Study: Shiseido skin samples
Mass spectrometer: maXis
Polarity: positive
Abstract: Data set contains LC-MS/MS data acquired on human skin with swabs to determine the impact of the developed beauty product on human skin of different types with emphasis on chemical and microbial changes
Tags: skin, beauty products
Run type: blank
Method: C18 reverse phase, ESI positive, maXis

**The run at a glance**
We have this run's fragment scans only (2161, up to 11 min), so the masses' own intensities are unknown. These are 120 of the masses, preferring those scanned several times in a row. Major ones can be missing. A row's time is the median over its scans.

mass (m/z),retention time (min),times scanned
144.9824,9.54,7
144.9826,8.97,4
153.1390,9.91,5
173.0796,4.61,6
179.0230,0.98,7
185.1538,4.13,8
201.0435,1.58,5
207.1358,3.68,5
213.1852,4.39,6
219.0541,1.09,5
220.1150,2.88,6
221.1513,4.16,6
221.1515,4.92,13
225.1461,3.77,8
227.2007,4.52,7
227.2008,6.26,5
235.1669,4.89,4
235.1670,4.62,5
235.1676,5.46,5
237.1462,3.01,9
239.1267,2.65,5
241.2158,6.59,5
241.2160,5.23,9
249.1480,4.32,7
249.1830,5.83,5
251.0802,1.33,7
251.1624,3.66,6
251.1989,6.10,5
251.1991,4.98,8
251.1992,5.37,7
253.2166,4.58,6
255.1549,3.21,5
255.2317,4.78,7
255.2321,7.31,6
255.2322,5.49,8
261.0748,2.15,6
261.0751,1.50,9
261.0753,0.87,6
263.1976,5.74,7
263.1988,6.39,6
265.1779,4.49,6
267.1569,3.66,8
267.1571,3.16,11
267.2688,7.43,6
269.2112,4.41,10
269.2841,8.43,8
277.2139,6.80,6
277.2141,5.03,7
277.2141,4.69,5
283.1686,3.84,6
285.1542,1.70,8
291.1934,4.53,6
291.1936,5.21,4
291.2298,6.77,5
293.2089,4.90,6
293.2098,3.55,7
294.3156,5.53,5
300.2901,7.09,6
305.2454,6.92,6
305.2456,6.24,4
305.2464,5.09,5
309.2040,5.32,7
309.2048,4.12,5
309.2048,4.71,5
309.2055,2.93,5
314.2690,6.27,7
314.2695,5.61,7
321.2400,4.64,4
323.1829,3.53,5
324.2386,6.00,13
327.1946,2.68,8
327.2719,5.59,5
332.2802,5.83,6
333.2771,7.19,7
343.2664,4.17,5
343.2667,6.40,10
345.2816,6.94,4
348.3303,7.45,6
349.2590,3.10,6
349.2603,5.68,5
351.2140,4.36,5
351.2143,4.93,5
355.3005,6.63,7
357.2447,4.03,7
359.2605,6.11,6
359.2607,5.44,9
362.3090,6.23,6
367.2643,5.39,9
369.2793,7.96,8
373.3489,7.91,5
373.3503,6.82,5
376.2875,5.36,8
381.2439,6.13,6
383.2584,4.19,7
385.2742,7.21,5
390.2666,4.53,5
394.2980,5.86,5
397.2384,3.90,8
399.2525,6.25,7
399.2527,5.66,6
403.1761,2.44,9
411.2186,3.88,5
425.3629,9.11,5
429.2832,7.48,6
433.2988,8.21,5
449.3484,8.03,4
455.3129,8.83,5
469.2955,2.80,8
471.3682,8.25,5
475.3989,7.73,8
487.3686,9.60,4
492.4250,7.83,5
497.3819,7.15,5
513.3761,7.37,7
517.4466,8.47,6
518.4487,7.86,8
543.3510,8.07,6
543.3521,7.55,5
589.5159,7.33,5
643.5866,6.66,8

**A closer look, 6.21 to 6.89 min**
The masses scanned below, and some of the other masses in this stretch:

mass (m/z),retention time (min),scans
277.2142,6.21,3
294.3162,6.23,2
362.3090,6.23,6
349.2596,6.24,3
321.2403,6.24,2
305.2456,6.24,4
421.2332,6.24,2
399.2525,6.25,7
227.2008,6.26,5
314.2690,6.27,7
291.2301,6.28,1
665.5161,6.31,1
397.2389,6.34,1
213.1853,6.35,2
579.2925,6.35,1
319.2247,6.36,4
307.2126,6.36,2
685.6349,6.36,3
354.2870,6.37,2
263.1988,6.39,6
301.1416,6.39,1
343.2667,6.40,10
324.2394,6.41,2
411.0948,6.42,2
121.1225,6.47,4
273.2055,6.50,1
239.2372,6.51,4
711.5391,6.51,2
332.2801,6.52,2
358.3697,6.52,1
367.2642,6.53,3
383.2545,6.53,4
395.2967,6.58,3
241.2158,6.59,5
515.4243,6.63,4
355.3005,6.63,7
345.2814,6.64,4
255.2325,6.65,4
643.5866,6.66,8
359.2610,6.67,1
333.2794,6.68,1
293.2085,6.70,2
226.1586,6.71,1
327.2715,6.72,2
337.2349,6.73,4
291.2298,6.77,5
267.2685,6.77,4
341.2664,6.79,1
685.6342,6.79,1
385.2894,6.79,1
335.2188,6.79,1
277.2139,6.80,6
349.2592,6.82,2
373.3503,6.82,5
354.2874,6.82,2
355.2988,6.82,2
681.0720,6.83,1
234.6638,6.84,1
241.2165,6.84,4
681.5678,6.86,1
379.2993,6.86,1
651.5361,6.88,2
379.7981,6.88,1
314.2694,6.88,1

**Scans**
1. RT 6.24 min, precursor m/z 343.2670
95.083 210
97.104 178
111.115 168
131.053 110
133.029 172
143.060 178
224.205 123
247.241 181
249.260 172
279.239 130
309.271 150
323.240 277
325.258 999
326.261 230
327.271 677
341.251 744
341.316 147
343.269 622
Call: Precursor loses H2O to 325.258.

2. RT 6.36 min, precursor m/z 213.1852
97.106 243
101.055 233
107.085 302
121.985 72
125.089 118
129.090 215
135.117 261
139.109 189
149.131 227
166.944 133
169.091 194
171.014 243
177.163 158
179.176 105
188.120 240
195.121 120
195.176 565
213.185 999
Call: Ion C13H25O2+, likely [M+H]+ of C13H24O2; structure open.

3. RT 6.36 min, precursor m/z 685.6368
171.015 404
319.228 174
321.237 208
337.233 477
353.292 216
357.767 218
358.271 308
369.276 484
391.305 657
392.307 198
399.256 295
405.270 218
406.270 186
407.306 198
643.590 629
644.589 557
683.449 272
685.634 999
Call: Precursor loses C3H6 to 643.590.

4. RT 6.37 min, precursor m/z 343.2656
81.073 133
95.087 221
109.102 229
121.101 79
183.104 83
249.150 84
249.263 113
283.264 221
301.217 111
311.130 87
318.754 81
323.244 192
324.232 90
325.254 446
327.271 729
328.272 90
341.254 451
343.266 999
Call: Precursor loses H2O to 325.254, C3H6 to 301.217. Fragments with one fitting formula: 109.102 C8H13+, 95.087 C7H11+.

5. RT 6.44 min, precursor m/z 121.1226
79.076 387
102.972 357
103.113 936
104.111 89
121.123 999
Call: Precursor loses H2O to 103.113, C3H6 to 79.076. Fragments with one fitting formula: 103.113 C6H15O+.

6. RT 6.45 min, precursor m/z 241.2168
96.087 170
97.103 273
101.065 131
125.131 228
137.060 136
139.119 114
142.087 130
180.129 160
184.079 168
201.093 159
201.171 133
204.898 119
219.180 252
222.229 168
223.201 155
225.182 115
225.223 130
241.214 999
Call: Ion formula probably C15H29O2+. Much of the strong signal is not assigned to this ion.

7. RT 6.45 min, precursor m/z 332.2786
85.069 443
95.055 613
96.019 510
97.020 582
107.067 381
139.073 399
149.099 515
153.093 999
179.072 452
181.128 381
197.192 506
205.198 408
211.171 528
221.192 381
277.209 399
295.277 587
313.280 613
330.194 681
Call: Ion formula probably C18H38NO4+. This ion alone may not settle the call. Much of the strong signal is not assigned to this ion.

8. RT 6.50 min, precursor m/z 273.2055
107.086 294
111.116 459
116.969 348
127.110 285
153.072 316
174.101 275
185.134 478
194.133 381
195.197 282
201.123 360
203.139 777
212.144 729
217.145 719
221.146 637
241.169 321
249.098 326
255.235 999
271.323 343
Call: Precursor loses C4H8 to 217.145. Fragments with one fitting formula: 111.116 C8H15+.

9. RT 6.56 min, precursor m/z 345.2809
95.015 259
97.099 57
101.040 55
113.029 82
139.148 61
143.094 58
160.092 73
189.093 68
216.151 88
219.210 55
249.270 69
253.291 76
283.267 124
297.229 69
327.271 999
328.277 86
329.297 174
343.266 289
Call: Ion formula probably C23H37O2+. Confidence 0.66.
Structure candidates for C23H36O2 [M+H]+, most likely first:
- Dimepregnen, CC(=O)C1C(C)CC2C3CC(C)C4=CC(O)CCC4(C)C3CCC21C, p=31%
- C=CC1(O)CCC2(C)C(CCC3C2CCC2(C)C(C(C)=O)CCC32)C1, p=4%
- not listed, p=65%
Assigned peaks:
- 101.040 = C8H5+
- 139.148 = C10H19+
- 189.093 = C12H13O2+
- 219.210 = C16H27+
- 327.271 = C23H35O+

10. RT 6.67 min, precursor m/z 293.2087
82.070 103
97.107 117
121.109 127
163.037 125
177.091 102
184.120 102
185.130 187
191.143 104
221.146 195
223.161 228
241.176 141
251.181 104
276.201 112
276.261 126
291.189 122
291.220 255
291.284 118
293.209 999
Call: Ion formula probably C18H29O3+. This scan alone may not settle the call. Much of the strong signal is not assigned to this ion.

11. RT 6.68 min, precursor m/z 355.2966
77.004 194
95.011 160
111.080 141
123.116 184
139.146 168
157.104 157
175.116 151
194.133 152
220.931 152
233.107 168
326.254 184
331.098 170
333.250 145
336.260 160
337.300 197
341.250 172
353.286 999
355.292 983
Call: Formula candidates: C25H39O+, score 0.10.

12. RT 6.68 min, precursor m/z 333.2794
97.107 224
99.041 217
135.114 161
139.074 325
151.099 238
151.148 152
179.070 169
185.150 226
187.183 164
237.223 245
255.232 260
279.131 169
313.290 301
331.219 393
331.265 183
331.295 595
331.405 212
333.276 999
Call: Precursor loses C6H6 to 255.232.

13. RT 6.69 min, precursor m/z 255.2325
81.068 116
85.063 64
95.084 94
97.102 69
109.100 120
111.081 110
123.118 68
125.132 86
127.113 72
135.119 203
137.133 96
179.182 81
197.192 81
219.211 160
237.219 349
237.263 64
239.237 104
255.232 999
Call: The ion is C16H31O2+. Confidence 0.97.
Assigned peaks:
- 81.068 = C6H9+
- 95.084 = C7H11+
- 97.102 = C7H13+
- 109.100 = C8H13+
- 111.081 = C7H11O+
- 123.118 = C9H15+
- 125.132 = C9H17+
- 127.113 = C8H15O+
- 135.119 = C10H15+
- 137.133 = C10H17+
- 197.192 = C13H25O+
- 219.211 = C16H27+
- 237.219 = C16H29O+
- 255.232 = precursor

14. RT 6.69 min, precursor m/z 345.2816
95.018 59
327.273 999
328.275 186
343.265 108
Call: Precursor loses H2O to 327.273. Formula candidates: C20H41O2S+, score 0.10.

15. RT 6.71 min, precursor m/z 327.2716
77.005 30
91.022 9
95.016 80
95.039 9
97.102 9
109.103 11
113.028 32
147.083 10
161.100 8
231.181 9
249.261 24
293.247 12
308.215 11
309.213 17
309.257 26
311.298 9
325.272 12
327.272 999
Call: Fragments with one fitting formula: 109.103 C8H13+, 97.102 C7H13+.

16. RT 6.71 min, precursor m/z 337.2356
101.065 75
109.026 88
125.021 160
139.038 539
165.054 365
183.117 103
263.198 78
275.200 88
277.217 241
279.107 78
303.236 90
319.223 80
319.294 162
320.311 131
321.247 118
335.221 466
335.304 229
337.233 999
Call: Precursor loses H2O to 319.223, C2H4O2 to 277.217.

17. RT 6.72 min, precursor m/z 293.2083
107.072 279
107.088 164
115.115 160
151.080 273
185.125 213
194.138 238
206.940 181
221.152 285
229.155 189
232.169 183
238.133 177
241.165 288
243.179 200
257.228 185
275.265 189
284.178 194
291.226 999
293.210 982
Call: Ion formula probably C18H29O3+. This scan alone may not settle the call. Much of the strong signal is not assigned to this ion.

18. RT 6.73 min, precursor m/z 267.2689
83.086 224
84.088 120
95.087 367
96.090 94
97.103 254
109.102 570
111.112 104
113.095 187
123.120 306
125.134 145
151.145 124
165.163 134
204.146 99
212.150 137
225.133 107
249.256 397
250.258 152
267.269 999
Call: The ion is C18H35O+.

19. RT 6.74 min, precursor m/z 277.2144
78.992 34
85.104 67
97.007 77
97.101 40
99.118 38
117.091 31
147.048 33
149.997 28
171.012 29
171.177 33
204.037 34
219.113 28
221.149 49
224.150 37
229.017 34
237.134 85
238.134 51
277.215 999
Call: Ion formula probably C18H29O2+. This scan alone may not settle the call.

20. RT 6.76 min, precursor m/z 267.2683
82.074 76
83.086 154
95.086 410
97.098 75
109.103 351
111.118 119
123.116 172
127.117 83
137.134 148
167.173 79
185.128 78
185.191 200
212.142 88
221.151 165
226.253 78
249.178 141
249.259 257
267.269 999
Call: The ion is C18H35O+.

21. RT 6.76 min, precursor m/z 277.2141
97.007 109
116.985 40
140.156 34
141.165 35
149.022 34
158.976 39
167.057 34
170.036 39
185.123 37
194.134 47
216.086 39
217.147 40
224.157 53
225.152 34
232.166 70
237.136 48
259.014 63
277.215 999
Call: Ion formula probably C18H29O2+. This scan alone may not settle the call.

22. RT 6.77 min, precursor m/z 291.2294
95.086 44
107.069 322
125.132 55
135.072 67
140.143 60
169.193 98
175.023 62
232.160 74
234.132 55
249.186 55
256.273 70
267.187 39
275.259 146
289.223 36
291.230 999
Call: Fragments with one fitting formula: 140.143 C9H18N+, 125.132 C9H17+, 107.069 C4H11O3+.

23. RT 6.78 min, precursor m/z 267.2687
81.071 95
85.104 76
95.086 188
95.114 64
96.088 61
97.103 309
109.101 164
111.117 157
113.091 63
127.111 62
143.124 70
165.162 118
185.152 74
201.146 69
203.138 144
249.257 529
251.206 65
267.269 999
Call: The ion is C18H35O+. Confidence 0.99.
Assigned peaks:
- 81.071 = C6H9+
- 95.086 = C7H11+
- 97.103 = C7H13+
- 109.101 = C8H13+
- 111.117 = C8H15+
- 127.111 = C8H15O+
- 165.162 = C12H21+
- 249.257 = C18H33+
- 267.269 = precursor

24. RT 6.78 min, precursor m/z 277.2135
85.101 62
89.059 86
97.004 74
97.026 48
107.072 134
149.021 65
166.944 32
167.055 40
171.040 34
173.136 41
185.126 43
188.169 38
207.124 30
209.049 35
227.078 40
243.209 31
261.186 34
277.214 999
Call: Ion formula probably C18H29O2+. This scan alone may not settle the call.

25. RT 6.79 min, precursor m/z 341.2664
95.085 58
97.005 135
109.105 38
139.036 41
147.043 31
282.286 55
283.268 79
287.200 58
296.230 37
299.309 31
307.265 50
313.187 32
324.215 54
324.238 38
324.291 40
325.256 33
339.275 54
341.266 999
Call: Ion formula probably C18H38NaO4+. This ion alone may not settle the call.

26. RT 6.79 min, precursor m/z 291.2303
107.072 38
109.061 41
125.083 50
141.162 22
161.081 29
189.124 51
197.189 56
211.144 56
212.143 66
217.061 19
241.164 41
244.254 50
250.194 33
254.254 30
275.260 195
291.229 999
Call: Ion formula probably C17H32NaO2+. This ion alone may not settle the call.

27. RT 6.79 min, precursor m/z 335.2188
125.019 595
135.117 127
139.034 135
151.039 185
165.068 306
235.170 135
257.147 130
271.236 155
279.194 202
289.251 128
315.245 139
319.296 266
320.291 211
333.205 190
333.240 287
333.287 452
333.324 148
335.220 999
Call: Unknown.

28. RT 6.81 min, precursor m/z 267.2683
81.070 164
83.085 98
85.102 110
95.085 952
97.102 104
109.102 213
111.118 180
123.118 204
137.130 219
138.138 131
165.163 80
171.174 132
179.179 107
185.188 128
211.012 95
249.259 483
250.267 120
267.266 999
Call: The ion is C18H35O+. Confidence 1.00.
Assigned peaks:
- 81.070 = C6H9+
- 83.085 = C6H11+
- 85.102 = C6H13+
- 95.085 = C7H11+
- 97.102 = C7H13+
- 109.102 = C8H13+
- 111.118 = C8H15+
- 123.118 = C9H15+
- 165.163 = C12H21+
- 171.174 = C11H23O+
- 179.179 = C13H23+
- 185.188 = C12H25O+
- 249.259 = C18H33+
- 267.266 = precursor

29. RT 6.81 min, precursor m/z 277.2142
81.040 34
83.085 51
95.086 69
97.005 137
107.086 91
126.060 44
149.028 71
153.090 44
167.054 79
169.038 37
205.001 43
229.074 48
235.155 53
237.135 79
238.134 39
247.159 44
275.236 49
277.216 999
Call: Ion formula probably C18H29O2+. This scan alone may not settle the call.

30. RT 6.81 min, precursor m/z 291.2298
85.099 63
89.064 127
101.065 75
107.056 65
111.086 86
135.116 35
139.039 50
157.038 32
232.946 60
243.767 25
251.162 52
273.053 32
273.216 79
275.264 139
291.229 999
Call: Ion formula probably C17H32NaO2+. This ion alone may not settle the call.

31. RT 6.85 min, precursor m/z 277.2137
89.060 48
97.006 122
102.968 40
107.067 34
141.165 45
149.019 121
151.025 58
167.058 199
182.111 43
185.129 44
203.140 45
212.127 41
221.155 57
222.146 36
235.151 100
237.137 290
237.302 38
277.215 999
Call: Ion formula probably C18H29O2+. This scan alone may not settle the call.

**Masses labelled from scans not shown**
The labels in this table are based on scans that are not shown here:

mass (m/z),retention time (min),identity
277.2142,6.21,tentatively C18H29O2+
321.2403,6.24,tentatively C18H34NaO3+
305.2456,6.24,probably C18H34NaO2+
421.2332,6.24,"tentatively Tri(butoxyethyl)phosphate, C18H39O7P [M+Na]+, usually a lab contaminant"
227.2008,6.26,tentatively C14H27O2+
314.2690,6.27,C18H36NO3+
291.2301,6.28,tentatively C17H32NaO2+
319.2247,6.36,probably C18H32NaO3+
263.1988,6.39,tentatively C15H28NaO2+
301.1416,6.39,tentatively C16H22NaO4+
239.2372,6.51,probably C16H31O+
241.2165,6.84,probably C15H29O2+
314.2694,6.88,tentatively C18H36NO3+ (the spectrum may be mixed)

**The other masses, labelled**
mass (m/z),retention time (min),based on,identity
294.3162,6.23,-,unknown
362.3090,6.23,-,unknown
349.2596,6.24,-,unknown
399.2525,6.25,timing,"probably [M+H]+ of the molecule that gives 421.2332 (tentatively Tri(butoxyethyl)phosphate), usually a lab contaminant"
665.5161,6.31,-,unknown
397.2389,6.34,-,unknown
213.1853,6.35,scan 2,probably C13H24O2 [M+H]+
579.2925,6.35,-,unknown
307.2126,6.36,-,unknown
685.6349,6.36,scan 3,unknown
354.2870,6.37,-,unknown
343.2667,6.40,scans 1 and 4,unknown
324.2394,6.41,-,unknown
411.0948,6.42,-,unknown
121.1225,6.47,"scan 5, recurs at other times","unknown (perhaps background, or a peak's tail)"
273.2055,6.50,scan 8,unknown
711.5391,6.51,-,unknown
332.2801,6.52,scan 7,tentatively C18H38NO4+ (the spectrum may be mixed)
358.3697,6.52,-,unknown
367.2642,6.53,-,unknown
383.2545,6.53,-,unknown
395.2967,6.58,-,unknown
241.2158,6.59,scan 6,tentatively C15H29O2+ (the spectrum may be mixed)
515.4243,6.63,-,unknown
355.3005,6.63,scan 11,unknown
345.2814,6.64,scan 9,tentatively C23H37O2+
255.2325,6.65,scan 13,C16H31O2+
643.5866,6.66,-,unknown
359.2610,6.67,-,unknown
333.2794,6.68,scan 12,unknown
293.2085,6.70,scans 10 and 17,tentatively C18H29O3+ (the spectrum may be mixed)
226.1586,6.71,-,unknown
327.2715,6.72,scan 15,unknown
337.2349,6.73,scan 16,unknown
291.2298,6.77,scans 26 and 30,tentatively C17H32NaO2+
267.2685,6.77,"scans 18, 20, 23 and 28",probably C18H35O+
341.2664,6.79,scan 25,tentatively C18H38NaO4+
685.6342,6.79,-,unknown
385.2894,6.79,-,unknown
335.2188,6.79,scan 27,unknown
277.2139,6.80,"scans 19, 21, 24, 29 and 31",tentatively C18H29O2+
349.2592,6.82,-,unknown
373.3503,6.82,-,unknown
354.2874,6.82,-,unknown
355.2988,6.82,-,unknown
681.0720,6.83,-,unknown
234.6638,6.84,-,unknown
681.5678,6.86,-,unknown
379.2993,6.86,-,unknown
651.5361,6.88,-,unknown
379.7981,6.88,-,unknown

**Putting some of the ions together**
- At 6.24 min, 2 masses probably come from one molecule, tentatively Tri(butoxyethyl)phosphate (C18H39O7P), usually a lab contaminant: 421.2332 [M+Na]+ and 399.2525 [M+H]+.